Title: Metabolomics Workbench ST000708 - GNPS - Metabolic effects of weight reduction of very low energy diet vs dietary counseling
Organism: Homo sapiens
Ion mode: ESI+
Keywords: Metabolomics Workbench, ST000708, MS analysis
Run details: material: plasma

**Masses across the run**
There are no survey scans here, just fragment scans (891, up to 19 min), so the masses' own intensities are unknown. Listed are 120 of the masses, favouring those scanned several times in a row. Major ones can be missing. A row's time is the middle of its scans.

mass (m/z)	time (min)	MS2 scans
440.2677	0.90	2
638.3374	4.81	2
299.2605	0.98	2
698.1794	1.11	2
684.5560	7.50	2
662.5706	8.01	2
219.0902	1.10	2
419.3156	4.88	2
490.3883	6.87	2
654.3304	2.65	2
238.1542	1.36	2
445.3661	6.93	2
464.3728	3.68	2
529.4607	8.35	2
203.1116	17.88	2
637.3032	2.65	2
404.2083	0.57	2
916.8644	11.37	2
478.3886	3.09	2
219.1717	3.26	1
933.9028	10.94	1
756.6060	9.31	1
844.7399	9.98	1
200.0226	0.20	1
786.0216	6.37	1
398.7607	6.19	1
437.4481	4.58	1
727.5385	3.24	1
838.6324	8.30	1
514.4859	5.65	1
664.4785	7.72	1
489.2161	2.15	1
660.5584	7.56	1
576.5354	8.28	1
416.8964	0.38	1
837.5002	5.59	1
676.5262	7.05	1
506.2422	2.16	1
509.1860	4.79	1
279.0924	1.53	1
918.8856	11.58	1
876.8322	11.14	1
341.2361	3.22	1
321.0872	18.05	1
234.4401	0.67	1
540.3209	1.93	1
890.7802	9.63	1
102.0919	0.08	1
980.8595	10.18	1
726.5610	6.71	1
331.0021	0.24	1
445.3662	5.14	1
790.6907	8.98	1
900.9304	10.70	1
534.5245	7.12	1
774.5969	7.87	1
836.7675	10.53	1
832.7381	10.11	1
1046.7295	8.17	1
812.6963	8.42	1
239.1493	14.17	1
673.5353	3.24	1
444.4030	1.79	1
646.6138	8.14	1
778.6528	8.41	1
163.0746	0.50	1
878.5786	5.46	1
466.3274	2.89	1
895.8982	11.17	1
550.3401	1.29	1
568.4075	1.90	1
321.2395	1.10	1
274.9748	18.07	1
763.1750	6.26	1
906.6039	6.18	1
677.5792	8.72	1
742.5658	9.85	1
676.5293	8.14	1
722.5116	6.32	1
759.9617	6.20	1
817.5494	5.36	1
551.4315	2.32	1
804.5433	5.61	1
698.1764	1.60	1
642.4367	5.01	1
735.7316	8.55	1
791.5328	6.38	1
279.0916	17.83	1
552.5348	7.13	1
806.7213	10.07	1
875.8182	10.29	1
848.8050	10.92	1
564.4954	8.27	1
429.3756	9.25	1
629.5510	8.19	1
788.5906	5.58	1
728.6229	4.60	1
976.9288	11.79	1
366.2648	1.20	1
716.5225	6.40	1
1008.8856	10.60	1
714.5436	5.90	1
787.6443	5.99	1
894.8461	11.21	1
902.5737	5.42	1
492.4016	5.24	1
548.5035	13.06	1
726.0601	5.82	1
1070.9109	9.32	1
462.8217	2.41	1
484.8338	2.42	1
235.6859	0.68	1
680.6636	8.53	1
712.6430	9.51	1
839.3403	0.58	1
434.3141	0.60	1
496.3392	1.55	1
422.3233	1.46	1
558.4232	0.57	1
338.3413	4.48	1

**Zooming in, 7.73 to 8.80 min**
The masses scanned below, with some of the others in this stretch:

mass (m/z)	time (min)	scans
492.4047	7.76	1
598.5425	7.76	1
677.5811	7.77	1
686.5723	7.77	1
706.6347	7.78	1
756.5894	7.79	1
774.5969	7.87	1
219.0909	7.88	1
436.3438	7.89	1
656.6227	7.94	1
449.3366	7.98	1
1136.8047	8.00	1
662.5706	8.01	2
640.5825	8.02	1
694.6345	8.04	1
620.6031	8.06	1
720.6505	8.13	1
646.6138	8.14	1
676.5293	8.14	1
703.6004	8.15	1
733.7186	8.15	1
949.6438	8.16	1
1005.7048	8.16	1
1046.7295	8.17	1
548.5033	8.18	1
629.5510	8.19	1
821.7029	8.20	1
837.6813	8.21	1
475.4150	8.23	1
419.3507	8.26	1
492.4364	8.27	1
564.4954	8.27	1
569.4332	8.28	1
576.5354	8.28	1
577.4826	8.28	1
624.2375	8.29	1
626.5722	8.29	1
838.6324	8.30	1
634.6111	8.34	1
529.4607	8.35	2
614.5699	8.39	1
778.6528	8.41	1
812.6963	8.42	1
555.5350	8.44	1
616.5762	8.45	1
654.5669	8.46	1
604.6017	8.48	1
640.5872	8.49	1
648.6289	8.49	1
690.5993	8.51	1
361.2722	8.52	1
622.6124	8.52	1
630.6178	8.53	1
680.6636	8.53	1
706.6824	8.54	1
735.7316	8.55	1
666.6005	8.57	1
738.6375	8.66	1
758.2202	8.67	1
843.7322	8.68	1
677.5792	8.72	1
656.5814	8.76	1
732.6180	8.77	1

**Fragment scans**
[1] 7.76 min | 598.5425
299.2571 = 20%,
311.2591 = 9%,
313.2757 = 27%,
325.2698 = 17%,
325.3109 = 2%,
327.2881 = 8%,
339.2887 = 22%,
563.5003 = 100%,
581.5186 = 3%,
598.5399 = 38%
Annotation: Ion formula C36H72NO5+; adduct and structure open. Class: Glycerolipids.
Assigned peaks:
  299.2571 C18H35O3+
  311.2591 C19H35O3+
  313.2757 C22H35N+•
  327.2881 C20H39O3+
  339.2887 C21H39O3+
  563.5003 C36H67O4+ (H2O + NH3 lost)
  598.5399 precursor

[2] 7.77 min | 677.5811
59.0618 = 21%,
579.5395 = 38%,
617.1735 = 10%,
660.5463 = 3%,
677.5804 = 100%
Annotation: Tentative composition C41H77N2O5+. Another ion of the same compound would help confirm this.
Assigned peaks:
  579.5395 C40H69NO+•
  677.5804 precursor

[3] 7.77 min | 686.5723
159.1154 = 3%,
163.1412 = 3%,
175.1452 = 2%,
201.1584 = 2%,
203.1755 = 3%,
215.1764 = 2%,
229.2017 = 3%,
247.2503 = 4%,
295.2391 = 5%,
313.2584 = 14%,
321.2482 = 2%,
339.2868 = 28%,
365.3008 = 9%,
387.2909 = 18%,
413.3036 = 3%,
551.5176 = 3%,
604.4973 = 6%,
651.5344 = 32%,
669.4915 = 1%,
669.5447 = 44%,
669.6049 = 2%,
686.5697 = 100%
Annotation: [M+NH4]+ of DG 18:1_22:5, C43H72O5 (rule-based lipid annotation).
Assigned peaks:
  339.2868 C21H39O3+
  387.2909 C25H39O3+
  413.3036 C27H41O3+
  551.5176 C39H67O+
  651.5344 C43H71O4+ (H2O + NH3 lost)
  669.5447 C43H73O5+ (NH3 lost)
  686.5697 precursor

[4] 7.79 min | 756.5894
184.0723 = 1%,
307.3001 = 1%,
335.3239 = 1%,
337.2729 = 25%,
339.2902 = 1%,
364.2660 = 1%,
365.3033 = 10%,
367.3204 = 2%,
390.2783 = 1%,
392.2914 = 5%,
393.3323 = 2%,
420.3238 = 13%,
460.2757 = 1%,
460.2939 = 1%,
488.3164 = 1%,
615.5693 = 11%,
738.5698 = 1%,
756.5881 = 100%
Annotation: C43H83NO7P+; most likely C43H82NO7P as [M+H]+. No structure assigned.
Assigned peaks:
  337.2729 C21H37O3+
  365.3033 C23H41O3+
  367.3204 C23H43O3+
  392.2914 C20H43NO4P+
  420.3238 C22H47NO4P+
  615.5693 C41H75O3+
  756.5881 precursor

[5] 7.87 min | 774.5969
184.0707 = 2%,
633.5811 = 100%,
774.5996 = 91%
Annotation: Fragments are those of a phosphatidylethanolamine. Mass fits PE 38:1, C43H84NO8P, as [M+H]+. Only the total of carbons and double bonds is known.
Assigned peaks:
  633.5811 C41H77O4+
  774.5996 precursor

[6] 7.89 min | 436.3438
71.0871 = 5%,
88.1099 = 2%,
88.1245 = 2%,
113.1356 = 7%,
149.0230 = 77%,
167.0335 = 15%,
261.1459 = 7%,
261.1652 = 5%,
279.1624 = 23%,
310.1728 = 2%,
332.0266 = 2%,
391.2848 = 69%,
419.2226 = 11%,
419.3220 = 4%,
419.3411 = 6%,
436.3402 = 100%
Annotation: Tentative composition C26H46NO4+. This scan alone may not settle the call.
Assigned peaks:
  149.0230 C8H5O3+
  167.0335 C8H7O4+
  391.2848 C24H39O4+ (C2H7N lost)
  436.3402 precursor

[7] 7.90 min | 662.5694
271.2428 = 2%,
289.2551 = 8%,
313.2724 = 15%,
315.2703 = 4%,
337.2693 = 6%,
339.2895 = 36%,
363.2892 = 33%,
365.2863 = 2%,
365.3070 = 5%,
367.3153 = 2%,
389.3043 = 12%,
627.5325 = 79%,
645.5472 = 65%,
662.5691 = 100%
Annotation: DG 38:4, C41H72O5, [M+NH4]+; diacylglycerol by its class-specific fragments. Only the total of carbons and double bonds is known.
Assigned peaks:
  313.2724 C19H37O3+
  339.2895 C21H39O3+
  363.2892 C23H39O3+
  389.3043 C25H41O3+
  627.5325 C41H71O4+ (H2O + NH3 lost)
  645.5472 C41H73O5+ (NH3 lost)
  662.5691 precursor

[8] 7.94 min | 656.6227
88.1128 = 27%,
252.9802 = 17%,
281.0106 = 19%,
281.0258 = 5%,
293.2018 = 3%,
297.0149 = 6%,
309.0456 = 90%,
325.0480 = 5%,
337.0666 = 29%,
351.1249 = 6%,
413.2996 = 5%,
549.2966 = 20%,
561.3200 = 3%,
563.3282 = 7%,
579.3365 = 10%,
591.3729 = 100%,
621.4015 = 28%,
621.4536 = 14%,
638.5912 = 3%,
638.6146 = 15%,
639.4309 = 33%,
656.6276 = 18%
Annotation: Tentative composition C40H82NO5+. This scan alone may not settle the call.

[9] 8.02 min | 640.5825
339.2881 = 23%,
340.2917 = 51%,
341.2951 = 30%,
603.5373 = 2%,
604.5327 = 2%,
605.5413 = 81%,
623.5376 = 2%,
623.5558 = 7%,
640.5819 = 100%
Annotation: Tentative composition C39H76NO5+. The selected precursor is its M+2 isotope peak.

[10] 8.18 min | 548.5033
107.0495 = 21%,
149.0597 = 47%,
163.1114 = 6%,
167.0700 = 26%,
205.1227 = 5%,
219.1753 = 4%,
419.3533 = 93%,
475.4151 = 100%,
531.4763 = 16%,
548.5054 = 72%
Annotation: Ion formula C35H66NO3+; adduct and structure open.
Assigned peaks:
  107.0495 C7H7O+
  149.0597 C9H9O2+
  163.1114 C11H15O+
  167.0700 C9H11O3+
  205.1227 C13H17O2+
  419.3533 C27H47O3+
  475.4151 C31H55O3+ (C4H11N lost)
  531.4763 C35H63O3+ (NH3 lost)
  548.5054 precursor

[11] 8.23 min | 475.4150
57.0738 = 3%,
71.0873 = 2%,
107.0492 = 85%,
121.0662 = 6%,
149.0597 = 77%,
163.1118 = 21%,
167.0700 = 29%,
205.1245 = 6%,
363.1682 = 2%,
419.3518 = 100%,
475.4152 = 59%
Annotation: Ion formula C31H55O3+; adduct and structure open. Class: Fatty Acyls.
Assigned peaks:
  107.0492 C7H7O+
  149.0597 C9H9O2+
  163.1118 C11H15O+
  167.0700 C9H11O3+
  419.3518 C27H47O3+ (C4H8 lost)
  475.4152 precursor

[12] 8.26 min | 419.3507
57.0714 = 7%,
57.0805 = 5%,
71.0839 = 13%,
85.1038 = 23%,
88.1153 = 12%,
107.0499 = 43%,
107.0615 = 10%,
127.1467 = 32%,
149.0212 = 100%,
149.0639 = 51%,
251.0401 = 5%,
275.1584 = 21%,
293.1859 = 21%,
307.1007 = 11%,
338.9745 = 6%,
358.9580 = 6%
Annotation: Tentative composition C27H47O3+. Possibly formed in the source.

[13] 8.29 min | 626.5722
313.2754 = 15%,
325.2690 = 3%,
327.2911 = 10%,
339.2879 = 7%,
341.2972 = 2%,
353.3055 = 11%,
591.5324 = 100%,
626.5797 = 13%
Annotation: C38H76NO5+; most likely C38H72O5 as [M+NH4]+. No structure assigned. Class: Glycerolipids.
Assigned peaks:
  313.2754 C22H35N+•
  327.2911 C23H37N+•
  339.2879 C21H39O3+
  353.3055 C22H41O3+
  591.5324 C38H71O4+ (H2O + NH3 lost)

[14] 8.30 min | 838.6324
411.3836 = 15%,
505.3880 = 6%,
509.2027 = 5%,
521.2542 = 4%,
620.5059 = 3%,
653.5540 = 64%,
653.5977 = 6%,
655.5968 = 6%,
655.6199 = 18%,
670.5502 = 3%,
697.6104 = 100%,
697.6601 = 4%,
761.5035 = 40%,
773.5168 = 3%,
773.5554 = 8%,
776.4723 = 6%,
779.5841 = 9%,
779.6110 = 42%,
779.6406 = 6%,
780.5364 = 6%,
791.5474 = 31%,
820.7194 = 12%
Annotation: Lipid: PE 43:4 (C48H88NO8P, [M+H]+).
Assigned peaks:
  411.3836 C26H51O3+
  505.3880 C31H53O5+
  653.5977 C41H82O3P+
  655.6199 C41H83O5+
  697.6104 C46H81O4+

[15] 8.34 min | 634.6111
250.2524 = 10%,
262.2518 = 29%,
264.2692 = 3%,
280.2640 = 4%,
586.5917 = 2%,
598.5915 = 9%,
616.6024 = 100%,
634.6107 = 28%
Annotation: C41H80NO3+; most likely C41H79NO3 as [M+H]+. No structure assigned.
Assigned peaks:
  250.2524 C17H32N+
  262.2518 C18H32N+
  280.2640 C18H34NO+
  598.5915 C41H76NO+ (2 H2O lost)
  616.6024 C41H78NO2+ (H2O lost)
  634.6107 precursor

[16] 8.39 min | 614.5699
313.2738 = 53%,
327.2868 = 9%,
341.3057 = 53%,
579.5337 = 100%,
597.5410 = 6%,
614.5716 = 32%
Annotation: Fragments are those of a diacylglycerol. Mass fits DG 16:0_18:0, C37H72O5, as [M+NH4]+.
Assigned peaks:
  313.2738 C19H37O3+
  341.3057 C21H41O3+
  579.5337 C37H71O4+ (H2O + NH3 lost)
  597.5410 C37H73O5+ (NH3 lost)
  614.5716 precursor

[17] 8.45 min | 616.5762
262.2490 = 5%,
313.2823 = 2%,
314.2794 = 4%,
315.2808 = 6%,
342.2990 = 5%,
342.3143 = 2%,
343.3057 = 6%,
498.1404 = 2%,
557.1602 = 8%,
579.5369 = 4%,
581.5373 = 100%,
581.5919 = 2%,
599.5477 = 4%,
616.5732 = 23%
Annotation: Tentative composition C37H76NO5+. The selected precursor is its M+2 isotope peak.

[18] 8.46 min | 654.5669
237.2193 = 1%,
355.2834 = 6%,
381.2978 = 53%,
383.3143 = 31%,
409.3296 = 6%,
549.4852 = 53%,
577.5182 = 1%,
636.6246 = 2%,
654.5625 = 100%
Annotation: C39H76NO6+; most likely C39H72O6 as [M+NH4]+. No structure assigned. Class: Glycerolipids.
Assigned peaks:
  355.2834 C21H39O4+
  381.2978 C23H41O4+
  383.3143 C23H43O4+
  409.3296 C25H45O4+
  549.4852 C35H65O4+
  654.5625 precursor

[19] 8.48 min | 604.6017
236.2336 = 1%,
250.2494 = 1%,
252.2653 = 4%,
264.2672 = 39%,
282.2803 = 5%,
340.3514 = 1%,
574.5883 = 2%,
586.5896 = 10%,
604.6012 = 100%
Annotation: Ion formula C40H78NO2+; adduct and structure open. Class: Sphingolipids.
Assigned peaks:
  264.2672 C18H34N+
  282.2803 C18H36NO+
  574.5883 C39H76NO+ (CH2O lost)
  586.5896 C40H76NO+ (H2O lost)
  604.6012 precursor

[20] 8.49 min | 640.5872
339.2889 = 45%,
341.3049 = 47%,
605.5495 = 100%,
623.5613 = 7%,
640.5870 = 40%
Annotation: Lipid: DG 18:0_18:1 (C39H74O5, [M+NH4]+). Double-bond positions are not determined.
Assigned peaks:
  339.2889 C21H39O3+
  341.3049 C21H41O3+
  605.5495 C39H73O4+ (H2O + NH3 lost)
  623.5613 C39H75O5+ (NH3 lost)
  640.5870 precursor

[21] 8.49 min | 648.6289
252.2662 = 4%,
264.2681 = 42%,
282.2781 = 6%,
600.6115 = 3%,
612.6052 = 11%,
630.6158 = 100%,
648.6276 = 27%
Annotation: Lipid: Cer 18:1;O2/24:1 (C42H81NO3, [M+H]+). Double-bond positions are not determined.
Assigned peaks:
  264.2681 C18H34N+
  282.2781 C18H36NO+
  612.6052 C42H78NO+ (2 H2O lost)
  630.6158 C42H80NO2+ (H2O lost)
  648.6276 precursor

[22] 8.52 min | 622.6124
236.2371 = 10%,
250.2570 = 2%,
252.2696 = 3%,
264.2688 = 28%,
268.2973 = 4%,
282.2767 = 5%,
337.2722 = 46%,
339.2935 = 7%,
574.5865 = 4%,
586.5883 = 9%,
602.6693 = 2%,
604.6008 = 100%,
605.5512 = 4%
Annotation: C40H80NO3+; most likely C40H79NO3 as [M+H]+. No structure assigned. Class: Sphingolipids.
Assigned peaks:
  236.2371 C16H30N+
  264.2688 C18H34N+
  337.2722 C21H37O3+
  586.5883 C40H76NO+ (2 H2O lost)
  604.6008 C40H78NO2+ (H2O lost)

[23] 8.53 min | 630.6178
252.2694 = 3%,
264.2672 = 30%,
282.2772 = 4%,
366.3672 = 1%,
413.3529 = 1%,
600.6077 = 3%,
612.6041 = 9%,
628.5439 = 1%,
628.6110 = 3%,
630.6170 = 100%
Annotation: Appears at about the same time as scan 21, and the two masses fit one molecule, C42H81NO3, as [M+H]+ there and [M+H-H2O]+ here. That would make the ion C42H80NO2+.
Assigned peaks:
  252.2694 C17H34N+
  264.2672 C18H34N+
  282.2772 C18H36NO+
  600.6077 C41H78NO+ (CH2O lost)
  612.6041 C42H78NO+ (H2O lost)
  630.6170 precursor

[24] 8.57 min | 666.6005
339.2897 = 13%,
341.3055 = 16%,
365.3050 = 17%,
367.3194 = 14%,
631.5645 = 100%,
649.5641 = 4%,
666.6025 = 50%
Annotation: C41H80NO5+; most likely C41H76O5 as [M+NH4]+. No structure assigned. Class: Glycerolipids.
Assigned peaks:
  339.2897 C21H39O3+
  341.3055 C21H41O3+
  365.3050 C23H41O3+
  367.3194 C23H43O3+
  631.5645 C41H75O4+ (H2O + NH3 lost)
  666.6025 precursor

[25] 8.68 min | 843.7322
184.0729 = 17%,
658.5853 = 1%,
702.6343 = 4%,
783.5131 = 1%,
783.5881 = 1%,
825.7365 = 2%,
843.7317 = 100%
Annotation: Fragments are those of a sphingomyelin. Mass fits SM 44:1;O2, C49H99N2O6P, as [M+H]+.
Assigned peaks:
  184.0729 C5H15NO4P+
  843.7317 precursor

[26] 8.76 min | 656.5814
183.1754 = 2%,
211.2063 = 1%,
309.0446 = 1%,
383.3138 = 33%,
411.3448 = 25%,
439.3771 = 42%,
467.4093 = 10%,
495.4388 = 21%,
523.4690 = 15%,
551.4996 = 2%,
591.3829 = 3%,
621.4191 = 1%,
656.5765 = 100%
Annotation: Lipid: TG 36:0 (C39H74O6, [M+NH4]+).
Assigned peaks:
  383.3138 C23H43O4+
  411.3448 C25H47O4+
  439.3771 C27H51O4+
  467.4093 C29H55O4+
  495.4388 C31H59O4+
  523.4690 C33H63O4+
  656.5765 precursor

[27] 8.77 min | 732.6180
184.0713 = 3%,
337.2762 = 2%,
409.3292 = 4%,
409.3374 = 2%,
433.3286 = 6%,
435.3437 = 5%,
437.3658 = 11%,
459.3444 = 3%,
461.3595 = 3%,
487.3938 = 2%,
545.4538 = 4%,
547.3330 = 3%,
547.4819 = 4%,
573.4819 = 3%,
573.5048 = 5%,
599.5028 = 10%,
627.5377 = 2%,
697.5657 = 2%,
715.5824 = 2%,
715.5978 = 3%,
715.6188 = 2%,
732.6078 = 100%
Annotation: Tentative composition C45H82NO6+. This scan alone may not settle the call.
Assigned peaks:
  337.2762 C24H35N+•
  409.3292 C25H45O4+
  433.3286 C27H45O4+
  435.3437 C27H47O4+
  459.3444 C29H47O4+
  461.3595 C29H49O4+
  545.4538 C35H61O4+
  573.5048 C34H69O6+
  599.5028 C39H67O4+
  715.5824 C45H79O6+ (NH3 lost)
  732.6078 precursor

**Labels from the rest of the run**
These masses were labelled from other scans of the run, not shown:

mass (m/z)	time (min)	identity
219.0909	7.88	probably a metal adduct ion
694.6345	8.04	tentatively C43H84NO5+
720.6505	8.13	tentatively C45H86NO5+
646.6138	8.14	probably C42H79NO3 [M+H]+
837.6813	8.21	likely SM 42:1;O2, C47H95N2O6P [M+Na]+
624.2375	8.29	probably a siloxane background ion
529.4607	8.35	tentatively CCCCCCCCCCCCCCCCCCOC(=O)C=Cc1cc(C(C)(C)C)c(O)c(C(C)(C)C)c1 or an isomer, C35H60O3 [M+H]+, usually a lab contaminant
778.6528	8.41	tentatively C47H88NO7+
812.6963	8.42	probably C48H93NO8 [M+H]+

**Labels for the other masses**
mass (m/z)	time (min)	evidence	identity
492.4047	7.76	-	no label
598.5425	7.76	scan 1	C36H72NO5+
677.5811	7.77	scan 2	tentatively C41H77N2O5+
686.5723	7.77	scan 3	DG 18:1_22:5, C43H72O5 [M+NH4]+
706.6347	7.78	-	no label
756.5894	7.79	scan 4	probably C43H82NO7P [M+H]+
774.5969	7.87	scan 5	PE 38:1, C43H84NO8P [M+H]+
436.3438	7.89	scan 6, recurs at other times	tentatively C26H46NO4+ (perhaps background, or a peak's tail)
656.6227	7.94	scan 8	tentatively C40H82NO5+
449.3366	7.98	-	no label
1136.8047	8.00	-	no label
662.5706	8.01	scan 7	DG 38:4, C41H72O5 [M+NH4]+
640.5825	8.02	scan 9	perhaps an isotope peak of C39H76NO5+
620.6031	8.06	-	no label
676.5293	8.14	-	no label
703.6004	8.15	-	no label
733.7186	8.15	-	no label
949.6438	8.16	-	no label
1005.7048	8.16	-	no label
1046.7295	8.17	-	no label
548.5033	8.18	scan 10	C35H66NO3+
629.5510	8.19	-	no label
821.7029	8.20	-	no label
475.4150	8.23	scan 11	C31H55O3+
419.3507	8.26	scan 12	tentatively C27H47O3+
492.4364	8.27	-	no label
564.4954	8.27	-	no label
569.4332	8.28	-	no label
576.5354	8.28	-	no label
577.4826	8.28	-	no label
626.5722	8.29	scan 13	probably C38H72O5 [M+NH4]+
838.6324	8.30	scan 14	PE 43:4, C48H88NO8P [M+H]+
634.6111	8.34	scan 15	probably C41H79NO3 [M+H]+
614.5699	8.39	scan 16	DG 16:0_18:0, C37H72O5 [M+NH4]+
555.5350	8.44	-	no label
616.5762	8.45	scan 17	perhaps an isotope peak of C37H76NO5+
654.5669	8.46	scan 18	probably C39H72O6 [M+NH4]+
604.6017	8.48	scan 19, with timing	probably [M+H-H2O]+ of the molecule that gives 622.6124 (C40H79NO3)
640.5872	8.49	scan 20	DG 18:0_18:1, C39H74O5 [M+NH4]+
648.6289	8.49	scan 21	Cer 18:1;O2/24:1, C42H81NO3 [M+H]+
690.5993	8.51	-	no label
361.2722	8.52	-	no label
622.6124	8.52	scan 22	probably C40H79NO3 [M+H]+
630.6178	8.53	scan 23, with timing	probably [M+H-H2O]+ of the molecule that gives 648.6289 (Cer 18:1;O2/24:1)
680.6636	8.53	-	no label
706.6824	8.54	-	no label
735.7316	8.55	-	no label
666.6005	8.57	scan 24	probably C41H76O5 [M+NH4]+
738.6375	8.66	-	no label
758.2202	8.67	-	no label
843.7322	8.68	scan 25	SM 44:1;O2, C49H99N2O6P [M+H]+
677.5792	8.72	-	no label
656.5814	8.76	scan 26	TG 36:0, C39H74O6 [M+NH4]+
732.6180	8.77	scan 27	tentatively C45H82NO6+

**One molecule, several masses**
- At 8.49 min, 2 masses probably come from one molecule, Cer 18:1;O2/24:1 (C42H81NO3): 648.6289 [M+H]+ and 630.6178 [M+H-H2O]+.
- At 8.52 min, 2 masses probably come from one molecule, C40H79NO3: 622.6124 [M+H]+ and 604.6017 [M+H-H2O]+.